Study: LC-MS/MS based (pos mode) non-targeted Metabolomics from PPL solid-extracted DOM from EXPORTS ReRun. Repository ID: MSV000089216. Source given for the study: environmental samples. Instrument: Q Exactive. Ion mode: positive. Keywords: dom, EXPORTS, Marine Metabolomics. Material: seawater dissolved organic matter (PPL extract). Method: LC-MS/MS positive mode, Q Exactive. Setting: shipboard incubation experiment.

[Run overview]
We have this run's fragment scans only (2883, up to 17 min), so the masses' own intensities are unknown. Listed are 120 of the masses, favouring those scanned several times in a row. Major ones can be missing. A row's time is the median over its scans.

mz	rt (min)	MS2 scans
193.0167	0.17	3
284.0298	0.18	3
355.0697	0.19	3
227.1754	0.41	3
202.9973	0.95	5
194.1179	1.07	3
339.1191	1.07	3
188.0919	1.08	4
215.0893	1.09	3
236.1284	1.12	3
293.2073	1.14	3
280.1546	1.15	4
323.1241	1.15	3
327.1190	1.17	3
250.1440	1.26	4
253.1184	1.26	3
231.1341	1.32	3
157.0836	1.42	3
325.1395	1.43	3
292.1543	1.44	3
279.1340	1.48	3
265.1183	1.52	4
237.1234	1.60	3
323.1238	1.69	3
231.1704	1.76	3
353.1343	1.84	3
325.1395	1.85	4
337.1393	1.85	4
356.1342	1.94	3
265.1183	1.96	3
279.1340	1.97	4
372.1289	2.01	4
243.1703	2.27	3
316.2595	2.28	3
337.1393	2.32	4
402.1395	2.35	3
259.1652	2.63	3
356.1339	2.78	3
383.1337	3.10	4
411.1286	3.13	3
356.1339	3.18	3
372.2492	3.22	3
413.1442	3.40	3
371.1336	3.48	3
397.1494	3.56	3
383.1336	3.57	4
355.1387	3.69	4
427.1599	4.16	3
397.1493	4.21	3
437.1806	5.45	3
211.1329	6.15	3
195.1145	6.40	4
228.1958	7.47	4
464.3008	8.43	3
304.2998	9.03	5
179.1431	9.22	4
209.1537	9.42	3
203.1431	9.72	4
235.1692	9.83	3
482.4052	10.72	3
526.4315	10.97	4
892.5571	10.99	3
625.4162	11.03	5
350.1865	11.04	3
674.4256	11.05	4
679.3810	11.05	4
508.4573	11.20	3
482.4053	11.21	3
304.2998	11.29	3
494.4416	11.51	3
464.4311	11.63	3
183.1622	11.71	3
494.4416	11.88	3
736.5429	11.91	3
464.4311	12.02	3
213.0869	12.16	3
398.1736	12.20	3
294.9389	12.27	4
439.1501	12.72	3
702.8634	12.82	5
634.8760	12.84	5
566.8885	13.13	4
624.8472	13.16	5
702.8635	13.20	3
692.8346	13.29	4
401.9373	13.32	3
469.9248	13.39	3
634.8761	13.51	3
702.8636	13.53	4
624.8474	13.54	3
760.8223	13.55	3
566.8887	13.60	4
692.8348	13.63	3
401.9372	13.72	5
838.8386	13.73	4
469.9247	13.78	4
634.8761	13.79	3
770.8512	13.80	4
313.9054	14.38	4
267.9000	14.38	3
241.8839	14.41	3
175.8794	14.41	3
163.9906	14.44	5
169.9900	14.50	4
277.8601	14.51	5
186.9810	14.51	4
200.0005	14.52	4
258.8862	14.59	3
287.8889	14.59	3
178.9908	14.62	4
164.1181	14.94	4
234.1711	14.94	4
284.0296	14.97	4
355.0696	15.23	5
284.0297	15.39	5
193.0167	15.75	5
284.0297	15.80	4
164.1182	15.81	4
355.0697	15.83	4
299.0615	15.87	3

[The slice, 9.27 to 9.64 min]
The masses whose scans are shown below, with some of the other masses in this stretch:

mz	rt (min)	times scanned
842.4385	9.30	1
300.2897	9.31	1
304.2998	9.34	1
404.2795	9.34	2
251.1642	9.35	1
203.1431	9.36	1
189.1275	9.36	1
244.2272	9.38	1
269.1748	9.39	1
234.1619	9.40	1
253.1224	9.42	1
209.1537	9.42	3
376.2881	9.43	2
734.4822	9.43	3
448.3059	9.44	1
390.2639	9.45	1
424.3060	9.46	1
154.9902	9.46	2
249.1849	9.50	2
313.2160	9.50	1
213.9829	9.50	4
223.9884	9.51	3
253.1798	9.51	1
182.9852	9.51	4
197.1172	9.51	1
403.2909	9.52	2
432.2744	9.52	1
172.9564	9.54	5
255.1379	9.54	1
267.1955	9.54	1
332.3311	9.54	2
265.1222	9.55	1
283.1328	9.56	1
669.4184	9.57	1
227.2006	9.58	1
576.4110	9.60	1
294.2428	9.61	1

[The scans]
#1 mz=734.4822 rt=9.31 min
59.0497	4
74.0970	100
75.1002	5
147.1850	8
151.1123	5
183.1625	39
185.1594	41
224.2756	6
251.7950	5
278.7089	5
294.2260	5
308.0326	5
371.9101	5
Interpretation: By mass alone: 151.1123 C10H15O+, 74.0970 C4H12N+.

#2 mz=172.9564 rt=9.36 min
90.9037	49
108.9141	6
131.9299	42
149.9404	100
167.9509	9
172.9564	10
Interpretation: Likely inorganic or metal-containing ion. (p = 0.80)

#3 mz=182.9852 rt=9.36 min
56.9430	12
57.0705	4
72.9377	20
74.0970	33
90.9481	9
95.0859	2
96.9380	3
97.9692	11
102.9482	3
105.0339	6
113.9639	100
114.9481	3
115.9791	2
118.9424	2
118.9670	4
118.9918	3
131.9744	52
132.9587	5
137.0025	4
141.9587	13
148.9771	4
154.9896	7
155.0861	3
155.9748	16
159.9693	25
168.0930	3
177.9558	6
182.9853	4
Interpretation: Likely inorganic or metal-containing ion. (p = 0.80)

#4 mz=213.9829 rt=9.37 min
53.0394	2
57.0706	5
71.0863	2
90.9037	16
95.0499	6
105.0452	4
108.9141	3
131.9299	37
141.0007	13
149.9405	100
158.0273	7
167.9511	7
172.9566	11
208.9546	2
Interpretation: Likely inorganic or metal-containing ion. A better scan would help confirm this. (p = 0.78)

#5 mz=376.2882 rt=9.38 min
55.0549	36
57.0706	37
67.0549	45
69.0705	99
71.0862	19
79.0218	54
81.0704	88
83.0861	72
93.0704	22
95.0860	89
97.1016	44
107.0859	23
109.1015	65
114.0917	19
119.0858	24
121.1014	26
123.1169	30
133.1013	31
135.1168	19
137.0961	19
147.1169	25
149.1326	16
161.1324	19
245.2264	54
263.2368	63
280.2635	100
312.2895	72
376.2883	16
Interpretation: By mass alone: 109.1015 C8H13+, 95.0860 C7H11+, 83.0861 C6H11+, 81.0704 C6H9+, 69.0705 C5H9+. Formula candidates: C20H42NO3S+, score 0.68. The first would be C20H41NO3S as [M+H]+.

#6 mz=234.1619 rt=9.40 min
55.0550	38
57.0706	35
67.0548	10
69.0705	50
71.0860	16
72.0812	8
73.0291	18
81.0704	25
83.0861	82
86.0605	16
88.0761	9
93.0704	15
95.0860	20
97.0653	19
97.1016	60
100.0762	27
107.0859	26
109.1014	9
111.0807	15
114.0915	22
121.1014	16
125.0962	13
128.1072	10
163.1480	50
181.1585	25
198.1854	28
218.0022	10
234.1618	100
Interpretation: Losses from the precursor: HCl to 198.1854. Ion formula probably C12H25ClNO+. (p = 0.54).
Chance of each structure for C12H24ClNO [M+H]+: 12-chlorododecanamide, NC(=O)CCCCCCCCCCCCl, p=0.37; none of these, p=0.63

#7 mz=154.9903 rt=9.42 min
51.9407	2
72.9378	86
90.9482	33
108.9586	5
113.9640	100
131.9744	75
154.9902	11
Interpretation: Likely inorganic or metal-containing ion. (p = 0.80)

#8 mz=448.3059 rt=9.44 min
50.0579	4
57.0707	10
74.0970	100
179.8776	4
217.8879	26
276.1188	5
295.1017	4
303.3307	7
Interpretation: The ion is C26H42NO5+. A better scan would help confirm this. (p = 0.91).
Chance of each structure for C26H38O5 [M+NH4]+: Lupulone C, CC(C)=CCC1(CC=C(C)C)C(=O)C(C(=O)CC(C)C)=C2OC(C(C)(C)O)CC2=C1O, p=0.12; none of these, p=0.88

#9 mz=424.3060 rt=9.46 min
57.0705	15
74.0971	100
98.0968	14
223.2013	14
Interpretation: Ion formula probably C24H42NO5+. (p = 0.53)

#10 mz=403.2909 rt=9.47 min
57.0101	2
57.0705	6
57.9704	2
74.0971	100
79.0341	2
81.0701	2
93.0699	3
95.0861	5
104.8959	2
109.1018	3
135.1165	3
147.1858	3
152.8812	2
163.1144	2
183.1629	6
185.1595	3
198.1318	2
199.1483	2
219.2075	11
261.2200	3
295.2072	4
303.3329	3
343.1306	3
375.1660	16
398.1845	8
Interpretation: By mass alone: 74.0971 C4H12N+, 57.0705 C4H9+.

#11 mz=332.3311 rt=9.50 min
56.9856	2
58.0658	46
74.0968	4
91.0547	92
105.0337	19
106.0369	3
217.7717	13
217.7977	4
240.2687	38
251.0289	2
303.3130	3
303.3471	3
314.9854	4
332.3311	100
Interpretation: [M]+ of C23H42N; probably Benzyl-dimethyl-tetradecylammonium, CCCCCCCCCCCCCC[N+](C)(C)Cc1ccccc1 or a near isomer. (p = 0.78) Class: Benzene and substituted derivatives.

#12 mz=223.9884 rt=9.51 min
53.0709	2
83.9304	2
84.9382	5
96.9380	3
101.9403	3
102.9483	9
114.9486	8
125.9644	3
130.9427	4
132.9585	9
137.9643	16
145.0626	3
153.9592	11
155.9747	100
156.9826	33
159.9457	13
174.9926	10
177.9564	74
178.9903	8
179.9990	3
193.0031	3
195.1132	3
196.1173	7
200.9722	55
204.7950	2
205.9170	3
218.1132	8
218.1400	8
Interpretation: Likely inorganic or metal-containing ion. (p = 0.80)

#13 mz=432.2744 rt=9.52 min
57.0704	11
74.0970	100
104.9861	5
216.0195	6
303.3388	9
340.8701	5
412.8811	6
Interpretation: By mass alone: 74.0970 C4H12N+, 57.0704 C4H9+.

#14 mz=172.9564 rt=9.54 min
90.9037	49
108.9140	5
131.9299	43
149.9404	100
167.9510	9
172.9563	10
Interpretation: Likely inorganic or metal-containing ion. (p = 0.80)

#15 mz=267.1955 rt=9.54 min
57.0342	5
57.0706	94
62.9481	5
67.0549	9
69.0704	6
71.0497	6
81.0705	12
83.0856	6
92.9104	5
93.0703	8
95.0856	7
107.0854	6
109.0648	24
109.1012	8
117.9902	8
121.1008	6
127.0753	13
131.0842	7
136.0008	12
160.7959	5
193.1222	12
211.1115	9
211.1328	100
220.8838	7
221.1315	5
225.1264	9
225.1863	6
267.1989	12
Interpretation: Losses from the precursor: C4H8 to 211.1328. Likely formula C16H26O3 ([M+H]+, ion C16H27O3+). (p = 0.88)

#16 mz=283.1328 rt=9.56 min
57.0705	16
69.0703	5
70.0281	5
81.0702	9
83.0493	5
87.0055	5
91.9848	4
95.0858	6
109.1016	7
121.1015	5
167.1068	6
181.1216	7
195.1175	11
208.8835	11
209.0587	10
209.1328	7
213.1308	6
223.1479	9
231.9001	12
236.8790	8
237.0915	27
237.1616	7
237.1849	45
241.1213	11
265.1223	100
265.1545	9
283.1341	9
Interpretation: Losses from the precursor: H2O to 265.1223, C2H6O to 237.0915. Likely formula C18H18O3 ([M+H]+, ion C18H19O3+). (p = 0.88)

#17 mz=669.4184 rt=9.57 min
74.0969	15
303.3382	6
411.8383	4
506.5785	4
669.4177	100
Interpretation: The ion is C34H62NaO11+. This ion alone may not settle the call.

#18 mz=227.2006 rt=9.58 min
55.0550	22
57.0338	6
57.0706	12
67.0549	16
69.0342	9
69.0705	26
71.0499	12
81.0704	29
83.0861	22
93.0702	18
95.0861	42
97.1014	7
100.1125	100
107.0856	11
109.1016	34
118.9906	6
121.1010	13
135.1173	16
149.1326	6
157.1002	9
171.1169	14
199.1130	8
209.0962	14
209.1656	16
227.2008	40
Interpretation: Likely formula C14H26O2 ([M+H]+, ion C14H27O2+). (p = 0.86)

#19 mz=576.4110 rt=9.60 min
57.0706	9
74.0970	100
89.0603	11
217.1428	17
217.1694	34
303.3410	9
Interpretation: By mass alone: 89.0603 C4H9O2+, 74.0970 C4H12N+.

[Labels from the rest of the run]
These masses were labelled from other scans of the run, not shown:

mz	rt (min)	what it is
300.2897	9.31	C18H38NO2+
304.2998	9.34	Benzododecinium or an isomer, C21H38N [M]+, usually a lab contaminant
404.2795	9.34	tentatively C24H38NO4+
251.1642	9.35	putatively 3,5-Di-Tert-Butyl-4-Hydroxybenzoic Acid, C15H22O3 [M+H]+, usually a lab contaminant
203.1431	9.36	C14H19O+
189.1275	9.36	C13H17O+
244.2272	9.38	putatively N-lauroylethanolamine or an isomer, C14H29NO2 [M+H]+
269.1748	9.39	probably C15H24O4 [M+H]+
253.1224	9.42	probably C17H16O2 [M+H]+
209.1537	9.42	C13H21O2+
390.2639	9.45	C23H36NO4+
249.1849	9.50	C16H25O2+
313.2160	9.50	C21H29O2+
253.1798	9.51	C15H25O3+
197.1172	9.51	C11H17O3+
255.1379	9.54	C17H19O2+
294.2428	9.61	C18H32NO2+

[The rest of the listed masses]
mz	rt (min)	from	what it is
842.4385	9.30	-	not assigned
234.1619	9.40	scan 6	tentatively C12H25ClNO+
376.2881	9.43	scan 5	not assigned
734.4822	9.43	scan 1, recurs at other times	not assigned (perhaps background, or a peak's tail)
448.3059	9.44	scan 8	probably C26H42NO5+
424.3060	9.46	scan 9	tentatively C24H42NO5+
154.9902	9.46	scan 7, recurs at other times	probably an inorganic or metal-containing ion (perhaps background, or a peak's tail)
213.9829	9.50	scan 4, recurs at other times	probably an inorganic or metal-containing ion (perhaps background, or a peak's tail)
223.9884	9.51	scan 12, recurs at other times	probably an inorganic or metal-containing ion (perhaps background, or a peak's tail)
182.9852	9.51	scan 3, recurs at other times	probably an inorganic or metal-containing ion (perhaps background, or a peak's tail)
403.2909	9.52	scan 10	not assigned
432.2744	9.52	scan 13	not assigned
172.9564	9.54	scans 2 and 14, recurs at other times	probably an inorganic or metal-containing ion (perhaps background, or a peak's tail)
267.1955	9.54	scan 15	probably C16H26O3 [M+H]+
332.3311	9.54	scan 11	likely Benzyl-dimethyl-tetradecylammonium or an isomer, C23H42N [M]+, usually a lab contaminant
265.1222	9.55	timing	probably [M+H-H2O]+ of the molecule that gives 283.1328 (C18H18O3)
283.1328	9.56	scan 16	probably C18H18O3 [M+H]+
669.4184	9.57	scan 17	probably C34H62NaO11+
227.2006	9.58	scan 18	probably C14H26O2 [M+H]+
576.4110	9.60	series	likely a PEG-type polymer or detergent, in a series with steps of C2H4O

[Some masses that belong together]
- At 9.56 min, 2 masses probably come from one molecule, C18H18O3: 283.1328 [M+H]+ and 265.1222 [M+H-H2O]+.